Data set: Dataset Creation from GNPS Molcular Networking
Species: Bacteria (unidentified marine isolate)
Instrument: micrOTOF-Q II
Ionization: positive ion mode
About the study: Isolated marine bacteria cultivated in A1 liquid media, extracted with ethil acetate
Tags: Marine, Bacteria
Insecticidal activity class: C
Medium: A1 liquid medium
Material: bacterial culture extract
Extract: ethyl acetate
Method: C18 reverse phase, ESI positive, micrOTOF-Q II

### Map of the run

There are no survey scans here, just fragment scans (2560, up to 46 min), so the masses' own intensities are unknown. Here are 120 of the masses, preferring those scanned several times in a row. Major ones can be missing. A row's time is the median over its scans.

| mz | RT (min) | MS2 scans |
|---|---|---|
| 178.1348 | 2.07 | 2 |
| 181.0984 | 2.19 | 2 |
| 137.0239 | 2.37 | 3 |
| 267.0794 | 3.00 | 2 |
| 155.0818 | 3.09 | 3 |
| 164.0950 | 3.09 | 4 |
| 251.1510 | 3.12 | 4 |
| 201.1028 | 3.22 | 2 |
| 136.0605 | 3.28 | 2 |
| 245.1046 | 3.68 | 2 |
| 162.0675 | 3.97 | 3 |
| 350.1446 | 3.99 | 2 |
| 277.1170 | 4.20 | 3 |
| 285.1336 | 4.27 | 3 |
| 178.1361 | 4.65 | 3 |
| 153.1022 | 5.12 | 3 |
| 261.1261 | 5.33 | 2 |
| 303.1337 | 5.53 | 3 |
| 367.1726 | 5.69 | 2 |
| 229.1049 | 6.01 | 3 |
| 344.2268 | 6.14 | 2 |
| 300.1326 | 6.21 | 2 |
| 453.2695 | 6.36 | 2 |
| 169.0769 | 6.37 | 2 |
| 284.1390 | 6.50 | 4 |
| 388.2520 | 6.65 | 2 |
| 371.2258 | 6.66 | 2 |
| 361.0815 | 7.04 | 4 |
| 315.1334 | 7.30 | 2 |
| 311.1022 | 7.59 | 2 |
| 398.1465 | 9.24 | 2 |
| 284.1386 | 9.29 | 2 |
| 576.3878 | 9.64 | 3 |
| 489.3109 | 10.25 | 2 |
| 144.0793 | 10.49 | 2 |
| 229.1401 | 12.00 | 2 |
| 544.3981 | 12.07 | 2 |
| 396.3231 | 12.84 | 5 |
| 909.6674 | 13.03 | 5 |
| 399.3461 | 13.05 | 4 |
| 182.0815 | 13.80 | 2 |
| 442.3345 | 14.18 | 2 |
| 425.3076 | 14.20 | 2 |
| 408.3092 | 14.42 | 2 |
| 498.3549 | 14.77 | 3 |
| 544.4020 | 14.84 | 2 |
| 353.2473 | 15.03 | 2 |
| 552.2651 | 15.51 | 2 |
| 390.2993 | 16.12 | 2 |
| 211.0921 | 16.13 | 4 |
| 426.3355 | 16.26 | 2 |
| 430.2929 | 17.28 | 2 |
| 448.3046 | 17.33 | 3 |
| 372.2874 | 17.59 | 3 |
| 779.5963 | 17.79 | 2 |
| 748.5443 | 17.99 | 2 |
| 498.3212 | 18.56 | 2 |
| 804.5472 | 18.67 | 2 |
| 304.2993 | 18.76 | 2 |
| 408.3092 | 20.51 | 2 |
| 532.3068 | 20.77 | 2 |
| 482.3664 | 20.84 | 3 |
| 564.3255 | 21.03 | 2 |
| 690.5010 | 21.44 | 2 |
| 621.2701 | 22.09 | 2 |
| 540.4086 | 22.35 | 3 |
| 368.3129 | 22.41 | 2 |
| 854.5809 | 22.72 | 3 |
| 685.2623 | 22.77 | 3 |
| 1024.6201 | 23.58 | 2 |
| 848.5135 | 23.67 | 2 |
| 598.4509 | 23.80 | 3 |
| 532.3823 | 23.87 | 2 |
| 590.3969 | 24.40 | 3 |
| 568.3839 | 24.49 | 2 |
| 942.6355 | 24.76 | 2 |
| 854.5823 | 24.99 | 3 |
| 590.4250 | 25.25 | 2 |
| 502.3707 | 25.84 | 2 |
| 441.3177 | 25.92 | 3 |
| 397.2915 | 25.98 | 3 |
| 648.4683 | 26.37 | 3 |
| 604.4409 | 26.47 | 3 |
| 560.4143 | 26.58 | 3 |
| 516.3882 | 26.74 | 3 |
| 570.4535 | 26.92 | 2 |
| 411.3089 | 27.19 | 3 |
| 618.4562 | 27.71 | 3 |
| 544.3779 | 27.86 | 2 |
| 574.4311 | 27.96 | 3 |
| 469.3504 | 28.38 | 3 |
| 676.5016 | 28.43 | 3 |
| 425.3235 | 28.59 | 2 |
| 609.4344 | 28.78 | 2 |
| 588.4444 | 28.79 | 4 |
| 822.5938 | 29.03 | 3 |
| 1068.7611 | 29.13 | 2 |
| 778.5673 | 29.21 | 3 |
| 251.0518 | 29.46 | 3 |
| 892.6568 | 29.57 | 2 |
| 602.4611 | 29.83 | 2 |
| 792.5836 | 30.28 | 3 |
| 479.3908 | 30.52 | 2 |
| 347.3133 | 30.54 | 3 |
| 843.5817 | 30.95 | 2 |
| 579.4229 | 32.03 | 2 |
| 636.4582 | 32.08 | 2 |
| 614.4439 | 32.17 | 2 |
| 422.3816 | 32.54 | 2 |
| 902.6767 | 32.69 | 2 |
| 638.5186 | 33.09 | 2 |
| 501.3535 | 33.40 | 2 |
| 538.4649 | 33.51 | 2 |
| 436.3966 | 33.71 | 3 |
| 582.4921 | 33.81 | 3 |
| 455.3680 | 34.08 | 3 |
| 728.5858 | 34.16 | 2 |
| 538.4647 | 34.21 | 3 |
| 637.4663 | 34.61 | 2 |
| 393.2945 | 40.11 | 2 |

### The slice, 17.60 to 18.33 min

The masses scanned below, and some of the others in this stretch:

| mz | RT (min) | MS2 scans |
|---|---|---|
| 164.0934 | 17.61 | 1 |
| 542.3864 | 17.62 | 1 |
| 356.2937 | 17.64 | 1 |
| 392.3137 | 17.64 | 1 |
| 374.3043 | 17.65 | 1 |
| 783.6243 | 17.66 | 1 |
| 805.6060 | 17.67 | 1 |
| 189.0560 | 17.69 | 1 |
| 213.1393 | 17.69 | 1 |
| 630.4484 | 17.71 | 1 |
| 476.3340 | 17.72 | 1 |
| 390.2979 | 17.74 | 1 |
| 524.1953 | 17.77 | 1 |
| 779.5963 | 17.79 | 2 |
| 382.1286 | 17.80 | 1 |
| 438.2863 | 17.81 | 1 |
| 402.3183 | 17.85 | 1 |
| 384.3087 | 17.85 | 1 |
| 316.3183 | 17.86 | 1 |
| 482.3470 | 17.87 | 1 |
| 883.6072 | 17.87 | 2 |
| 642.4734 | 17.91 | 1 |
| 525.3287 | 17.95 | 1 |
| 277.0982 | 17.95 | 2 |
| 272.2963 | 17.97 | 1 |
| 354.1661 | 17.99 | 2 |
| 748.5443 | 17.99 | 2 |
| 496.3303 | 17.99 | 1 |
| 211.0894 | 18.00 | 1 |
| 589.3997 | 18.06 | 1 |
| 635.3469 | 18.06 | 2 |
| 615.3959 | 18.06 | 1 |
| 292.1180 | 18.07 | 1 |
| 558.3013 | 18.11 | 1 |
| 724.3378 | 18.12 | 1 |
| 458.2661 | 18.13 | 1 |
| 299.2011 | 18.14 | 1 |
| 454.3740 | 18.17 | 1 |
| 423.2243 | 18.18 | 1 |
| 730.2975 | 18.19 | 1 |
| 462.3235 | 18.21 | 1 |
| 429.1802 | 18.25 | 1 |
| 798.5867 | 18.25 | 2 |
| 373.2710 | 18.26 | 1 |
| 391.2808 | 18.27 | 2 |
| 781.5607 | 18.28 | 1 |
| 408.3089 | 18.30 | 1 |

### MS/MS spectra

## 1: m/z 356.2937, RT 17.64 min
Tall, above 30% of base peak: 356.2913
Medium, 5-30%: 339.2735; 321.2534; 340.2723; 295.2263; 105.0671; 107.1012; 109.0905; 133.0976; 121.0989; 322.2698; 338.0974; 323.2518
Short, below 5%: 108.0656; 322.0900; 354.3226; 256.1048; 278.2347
Ion formula probably C24H38NO+. This scan alone may not settle the call.

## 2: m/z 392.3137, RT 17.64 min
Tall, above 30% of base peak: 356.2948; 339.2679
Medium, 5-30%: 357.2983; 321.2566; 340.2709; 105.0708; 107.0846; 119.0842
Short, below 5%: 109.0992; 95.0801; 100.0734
C24H42NO3+; most likely C24H41NO3 as [M+H]+. No structure assigned. (p = 0.98).
Assigned peaks:
- m/z 356.2948 C24H38NO+ (loss of 2 H2O)
- m/z 339.2679 C24H35O+ (loss of 2 H2O + NH3)
- m/z 321.2566 C24H33+
- m/z 119.0842 C9H11+
- m/z 109.0992 C8H13+
- m/z 107.0846 C8H11+
- m/z 105.0708 C8H9+
Ranked candidates for C24H41NO3 [M+H]+:
- CC(CCC(N)=O)C1CCC2C3CCC4CC(O)CCC4(C)C3CC(O)C12C, p=0.18
- CC(CCC(N)=O)C1CCC2C3C(O)CC4CC(O)CCC4(C)C3CCC12C, p=0.11
- CC(CCC(N)=O)C1CCC2C3CC(O)C4CC(O)CCC4(C)C3CCC12C (in silico), p=0.04
- none of these, p=0.67

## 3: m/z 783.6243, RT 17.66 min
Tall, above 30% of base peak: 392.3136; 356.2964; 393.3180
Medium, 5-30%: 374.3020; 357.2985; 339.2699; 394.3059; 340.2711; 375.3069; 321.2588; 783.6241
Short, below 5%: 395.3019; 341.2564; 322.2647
Comes out with scan 2, and the two masses fit one molecule, C24H41NO3, as [M+H]+ there and [2M+H]+ here. So this ion is probably C48H83N2O6+.
Assigned peaks:
- m/z 783.6241 C48H83N2O6+ (precursor)
- m/z 392.3136 C24H42NO3+
- m/z 374.3020 C24H40NO2+
- m/z 356.2964 C24H38NO+
- m/z 339.2699 C24H35O+

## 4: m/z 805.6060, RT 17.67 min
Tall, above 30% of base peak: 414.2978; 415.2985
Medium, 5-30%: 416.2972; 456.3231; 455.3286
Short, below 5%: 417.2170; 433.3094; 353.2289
Appears at about the same time as scan 2, and together they fit one molecule, C24H41NO3, as [M+H]+ there and [2M+Na]+ here. That would make the ion C48H82N2NaO6+.

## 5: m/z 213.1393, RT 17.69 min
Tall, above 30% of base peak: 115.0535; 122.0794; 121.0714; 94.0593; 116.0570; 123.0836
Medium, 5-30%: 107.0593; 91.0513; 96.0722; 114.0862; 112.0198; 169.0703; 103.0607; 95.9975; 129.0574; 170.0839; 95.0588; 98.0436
The ion is C14H17N2+. This scan alone may not settle the call. Much of the strong signal is not assigned to this ion.

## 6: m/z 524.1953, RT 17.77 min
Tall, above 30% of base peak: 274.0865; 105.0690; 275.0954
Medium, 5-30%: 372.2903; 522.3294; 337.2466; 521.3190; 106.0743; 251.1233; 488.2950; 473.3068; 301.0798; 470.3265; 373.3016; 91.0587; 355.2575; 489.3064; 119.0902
Ion formula probably C28H31ClN3O5+. (p = 0.51).
Assigned peaks:
- m/z 275.0954 C15H16ClN2O+
- m/z 274.0865 C18H12NO2+
- m/z 105.0690 C8H9+

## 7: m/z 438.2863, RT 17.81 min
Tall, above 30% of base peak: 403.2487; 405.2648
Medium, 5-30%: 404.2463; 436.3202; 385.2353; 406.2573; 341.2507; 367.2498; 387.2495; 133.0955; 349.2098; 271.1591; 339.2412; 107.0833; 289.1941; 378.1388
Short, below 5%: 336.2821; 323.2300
Precursor loses CH4O to 406.2573, H2O + NH3 to 403.2487.

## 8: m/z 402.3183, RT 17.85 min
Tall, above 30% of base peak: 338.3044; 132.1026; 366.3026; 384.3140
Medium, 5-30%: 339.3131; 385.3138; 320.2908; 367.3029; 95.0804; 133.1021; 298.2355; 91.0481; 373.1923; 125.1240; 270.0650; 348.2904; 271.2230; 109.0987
C22H44NO5+; most likely C22H43NO5 as [M+H]+. No structure assigned. (p = 0.90).
Assigned peaks:
- m/z 366.3026 C22H40NO3+ (loss of 2 H2O)
- m/z 348.2904 C22H38NO2+ (loss of 3 H2O)
- m/z 338.3044 C21H40NO2+ (loss of CH2O2 + H2O)
- m/z 320.2908 C21H38NO+
- m/z 298.2355 C17H32NO3+ (loss of C5H12O2)
- m/z 271.2230 C16H31O3+ (loss of C6H13NO2)
- m/z 133.1021 C10H13+
- m/z 132.1026 C6H14NO2+

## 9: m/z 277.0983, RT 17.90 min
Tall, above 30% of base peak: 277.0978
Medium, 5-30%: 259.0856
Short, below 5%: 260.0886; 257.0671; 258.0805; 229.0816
C17H13N2O2+; most likely C17H12N2O2 as [M+H]+. No structure assigned. (p = 0.95).
Assigned peaks:
- m/z 277.0978 C17H13N2O2+ (precursor)
- m/z 259.0856 C17H11N2O+ (loss of H2O)

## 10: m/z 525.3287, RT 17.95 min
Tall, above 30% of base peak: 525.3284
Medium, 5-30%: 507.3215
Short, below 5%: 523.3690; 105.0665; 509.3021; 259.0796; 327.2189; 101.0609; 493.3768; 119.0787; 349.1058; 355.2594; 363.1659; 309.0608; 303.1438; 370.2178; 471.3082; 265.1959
Low-mass fragments fit 101.0609 C5H9O2+.

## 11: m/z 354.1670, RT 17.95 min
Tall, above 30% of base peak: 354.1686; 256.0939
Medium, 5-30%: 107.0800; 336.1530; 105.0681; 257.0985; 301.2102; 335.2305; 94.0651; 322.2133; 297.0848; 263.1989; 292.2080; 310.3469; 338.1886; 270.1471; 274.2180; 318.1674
Precursor loses H2O to 336.1530. Ranked ion formulas (unconfirmed): C16H24N3O6+, score 0.21.

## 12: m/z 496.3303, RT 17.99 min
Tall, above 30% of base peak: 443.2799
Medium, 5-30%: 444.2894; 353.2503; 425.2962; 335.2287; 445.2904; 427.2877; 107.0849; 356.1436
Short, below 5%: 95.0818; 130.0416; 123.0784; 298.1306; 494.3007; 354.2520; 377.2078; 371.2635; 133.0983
Ion formula probably C27H46NO7+. (p = 0.59).
Assigned peaks:
- m/z 444.2894 C23H42NO7+ (loss of C4H4)
- m/z 443.2799 C27H39O5+ (loss of 2 H2O + NH3)
- m/z 353.2503 C17H37O7+ (loss of C10H9N)
- m/z 107.0849 C8H11+

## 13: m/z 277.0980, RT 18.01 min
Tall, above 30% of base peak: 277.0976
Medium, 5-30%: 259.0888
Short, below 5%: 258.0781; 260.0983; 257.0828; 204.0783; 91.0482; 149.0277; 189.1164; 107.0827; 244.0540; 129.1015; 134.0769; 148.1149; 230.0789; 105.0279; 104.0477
The ion is C17H13N2O2+. This scan alone may not settle the call.

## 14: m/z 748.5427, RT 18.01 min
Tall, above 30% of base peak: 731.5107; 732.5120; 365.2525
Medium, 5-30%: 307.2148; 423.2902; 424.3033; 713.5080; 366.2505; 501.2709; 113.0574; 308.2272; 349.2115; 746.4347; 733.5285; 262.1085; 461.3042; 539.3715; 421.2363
Precursor loses NH3 to 731.5107. Ranked ion formulas (unconfirmed): C40H79NO9P+, score 0.14.

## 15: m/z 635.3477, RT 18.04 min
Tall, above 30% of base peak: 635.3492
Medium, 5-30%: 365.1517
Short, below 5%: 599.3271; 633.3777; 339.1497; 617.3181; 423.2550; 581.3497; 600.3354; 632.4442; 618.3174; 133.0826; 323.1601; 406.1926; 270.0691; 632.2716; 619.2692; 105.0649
Precursor loses NH3 to 618.3174, 2 H2O to 599.3271.

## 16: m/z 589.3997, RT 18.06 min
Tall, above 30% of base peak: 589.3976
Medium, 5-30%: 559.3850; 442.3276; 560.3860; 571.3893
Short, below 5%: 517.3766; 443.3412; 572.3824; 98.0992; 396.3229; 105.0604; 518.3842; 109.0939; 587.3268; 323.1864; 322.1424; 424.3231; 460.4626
Precursor loses H2O to 571.3893, CH2O to 559.3850, C6H10O4 to 443.3412. Ranked ion formulas (unconfirmed): C37H53N2O4+, score 0.22; C30H58N2O7P+, score 0.20.

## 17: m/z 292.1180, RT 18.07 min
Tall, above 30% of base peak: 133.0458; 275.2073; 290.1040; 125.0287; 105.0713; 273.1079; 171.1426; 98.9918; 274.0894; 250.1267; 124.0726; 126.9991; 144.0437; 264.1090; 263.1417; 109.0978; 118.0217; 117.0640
Low-mass fragments fit 117.0640 C4H9N2O2+.

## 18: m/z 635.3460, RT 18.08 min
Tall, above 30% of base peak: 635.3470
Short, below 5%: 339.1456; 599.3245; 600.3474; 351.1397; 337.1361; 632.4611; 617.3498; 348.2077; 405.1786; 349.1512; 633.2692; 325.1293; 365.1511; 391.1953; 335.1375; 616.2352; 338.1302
Precursor loses 2 H2O to 599.3245.

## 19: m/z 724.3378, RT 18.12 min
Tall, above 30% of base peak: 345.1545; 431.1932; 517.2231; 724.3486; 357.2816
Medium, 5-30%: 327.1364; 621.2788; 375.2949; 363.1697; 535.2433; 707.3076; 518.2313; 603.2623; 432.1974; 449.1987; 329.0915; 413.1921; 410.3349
Precursor loses NH3 to 707.3076. Ranked ion formulas (unconfirmed): C32H54NO17+, score 0.48; C39H50NO12+, score 0.10.

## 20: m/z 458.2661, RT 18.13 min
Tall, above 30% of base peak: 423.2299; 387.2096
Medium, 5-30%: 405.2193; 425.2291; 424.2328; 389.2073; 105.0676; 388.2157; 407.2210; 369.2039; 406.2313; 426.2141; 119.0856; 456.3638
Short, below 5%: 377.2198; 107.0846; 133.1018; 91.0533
Precursor loses H2O + NH3 to 423.2299. Ranked ion formulas (unconfirmed): C23H41NO6P+, score 0.33; C25H36N3O5+, score 0.13; C30H36NO3+, score 0.10.

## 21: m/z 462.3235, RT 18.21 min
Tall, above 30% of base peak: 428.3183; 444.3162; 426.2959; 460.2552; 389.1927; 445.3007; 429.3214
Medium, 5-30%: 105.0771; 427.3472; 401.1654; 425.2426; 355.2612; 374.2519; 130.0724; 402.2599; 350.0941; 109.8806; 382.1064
Ion formula probably C27H44NO5+.

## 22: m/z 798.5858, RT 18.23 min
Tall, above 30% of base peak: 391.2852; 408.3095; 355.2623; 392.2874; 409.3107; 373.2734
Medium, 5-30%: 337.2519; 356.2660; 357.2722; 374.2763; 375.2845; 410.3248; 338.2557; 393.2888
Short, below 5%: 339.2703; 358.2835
Ion formula probably C48H80NO8+. This ion alone may not settle the call. (p = 0.90).
Assigned peaks:
- m/z 410.3248 C24H44NO4+
- m/z 408.3095 C24H42NO4+
- m/z 375.2845 C24H39O3+
- m/z 373.2734 C24H37O3+
- m/z 355.2623 C24H35O2+
- m/z 337.2519 C24H33O+

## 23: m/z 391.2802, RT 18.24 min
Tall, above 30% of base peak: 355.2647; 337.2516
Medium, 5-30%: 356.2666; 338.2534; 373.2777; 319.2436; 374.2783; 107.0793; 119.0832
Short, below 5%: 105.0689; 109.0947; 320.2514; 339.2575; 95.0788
The ion is C24H39O4+. (p = 1.00). Likely class: Steroids and steroid derivatives. May be an in-source fragment.
Assigned peaks:
- m/z 355.2647 C24H35O2+ (loss of 2 H2O)
- m/z 337.2516 C24H33O+ (loss of 3 H2O)
- m/z 319.2436 C24H31+
- m/z 119.0832 C9H11+
- m/z 105.0689 C8H9+

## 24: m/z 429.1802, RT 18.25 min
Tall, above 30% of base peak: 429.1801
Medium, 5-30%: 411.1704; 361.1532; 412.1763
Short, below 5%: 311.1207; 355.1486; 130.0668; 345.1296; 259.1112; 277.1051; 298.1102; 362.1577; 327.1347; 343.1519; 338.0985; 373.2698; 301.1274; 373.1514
Precursor loses H2O to 411.1704.

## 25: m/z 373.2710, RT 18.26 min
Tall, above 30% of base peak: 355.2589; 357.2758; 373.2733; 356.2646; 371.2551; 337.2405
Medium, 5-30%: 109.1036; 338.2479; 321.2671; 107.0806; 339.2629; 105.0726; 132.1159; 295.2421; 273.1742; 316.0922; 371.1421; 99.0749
The ion is C24H37O3+. This scan alone may not settle the call.

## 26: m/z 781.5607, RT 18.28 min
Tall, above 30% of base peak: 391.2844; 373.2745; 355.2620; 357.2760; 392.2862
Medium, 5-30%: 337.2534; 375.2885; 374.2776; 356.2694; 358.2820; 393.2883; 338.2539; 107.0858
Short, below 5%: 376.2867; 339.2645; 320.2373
The ion is C48H77O8+. (p = 1.00).
Assigned peaks:
- m/z 391.2844 C24H39O4+
- m/z 375.2885 C24H39O3+
- m/z 373.2745 C24H37O3+
- m/z 357.2760 C24H37O2+
- m/z 355.2620 C24H35O2+
- m/z 107.0858 C8H11+

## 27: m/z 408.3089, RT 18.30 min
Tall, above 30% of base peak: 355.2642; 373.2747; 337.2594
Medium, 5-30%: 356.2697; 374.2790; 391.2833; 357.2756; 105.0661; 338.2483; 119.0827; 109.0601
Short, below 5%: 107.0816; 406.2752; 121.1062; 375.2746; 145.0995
The ion is C24H42NO4+. (p = 1.00).
Assigned peaks:
- m/z 391.2833 C24H39O4+ (loss of NH3)
- m/z 373.2747 C24H37O3+ (loss of H2O + NH3)
- m/z 355.2642 C24H35O2+ (loss of 2 H2O + NH3)
- m/z 338.2483 C23H32NO+

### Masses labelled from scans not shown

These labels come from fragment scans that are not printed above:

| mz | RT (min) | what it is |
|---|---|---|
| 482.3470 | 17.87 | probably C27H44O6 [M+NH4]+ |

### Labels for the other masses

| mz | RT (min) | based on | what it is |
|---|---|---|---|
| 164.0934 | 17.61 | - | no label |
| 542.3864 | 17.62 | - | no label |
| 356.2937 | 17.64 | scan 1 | tentatively C24H38NO+ |
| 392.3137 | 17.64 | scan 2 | probably C24H41NO3 [M+H]+ |
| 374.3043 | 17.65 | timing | probably [M+H-H2O]+ of the molecule that gives 392.3137 (C24H41NO3) |
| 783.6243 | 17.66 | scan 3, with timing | probably [2M+H]+ of the molecule that gives 392.3137 (C24H41NO3) |
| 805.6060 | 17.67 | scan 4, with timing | probably [2M+Na]+ of the molecule that gives 392.3137 (C24H41NO3) |
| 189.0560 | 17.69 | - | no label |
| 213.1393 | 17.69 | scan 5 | probably C14H17N2+ (the spectrum may be mixed) |
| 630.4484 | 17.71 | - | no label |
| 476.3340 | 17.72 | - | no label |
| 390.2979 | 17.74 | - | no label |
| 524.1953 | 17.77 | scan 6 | tentatively C28H31ClN3O5+ |
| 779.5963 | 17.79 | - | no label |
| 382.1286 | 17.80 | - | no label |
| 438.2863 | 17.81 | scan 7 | no label |
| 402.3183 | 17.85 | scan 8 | probably C22H43NO5 [M+H]+ |
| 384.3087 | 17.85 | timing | probably [M+H-H2O]+ of the molecule that gives 402.3183 (C22H43NO5) |
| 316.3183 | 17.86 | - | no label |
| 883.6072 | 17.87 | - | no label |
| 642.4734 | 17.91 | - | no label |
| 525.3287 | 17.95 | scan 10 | no label |
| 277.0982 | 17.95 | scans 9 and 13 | probably C17H12N2O2 [M+H]+ |
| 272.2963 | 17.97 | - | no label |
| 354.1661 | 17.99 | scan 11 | no label |
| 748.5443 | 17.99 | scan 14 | no label |
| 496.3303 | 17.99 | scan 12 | tentatively C27H46NO7+ |
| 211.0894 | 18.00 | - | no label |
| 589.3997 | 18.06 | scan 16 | no label |
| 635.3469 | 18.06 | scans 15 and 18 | no label |
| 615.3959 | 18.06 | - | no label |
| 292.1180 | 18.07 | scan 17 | no label |
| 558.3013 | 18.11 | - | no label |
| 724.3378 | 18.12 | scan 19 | no label |
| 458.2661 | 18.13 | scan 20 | no label |
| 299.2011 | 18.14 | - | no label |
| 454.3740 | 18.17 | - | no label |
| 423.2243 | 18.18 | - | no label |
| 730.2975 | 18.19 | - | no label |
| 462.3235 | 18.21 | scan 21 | tentatively C27H44NO5+ |
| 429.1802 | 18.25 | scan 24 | no label |
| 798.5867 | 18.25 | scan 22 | tentatively C48H80NO8+ |
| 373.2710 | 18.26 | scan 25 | probably C24H37O3+ |
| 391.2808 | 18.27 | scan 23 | C24H39O4+ |
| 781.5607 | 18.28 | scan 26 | C48H77O8+ |
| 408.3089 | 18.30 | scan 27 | C24H42NO4+ |

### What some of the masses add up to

- At 17.64 min, 4 masses probably come from one molecule, C24H41NO3: 392.3137 [M+H]+, 374.3043 [M+H-H2O]+, 783.6243 [2M+H]+ and 805.6060 [2M+Na]+.
- At 17.85 min, 2 masses probably come from one molecule, C22H43NO5: 402.3183 [M+H]+ and 384.3087 [M+H-H2O]+.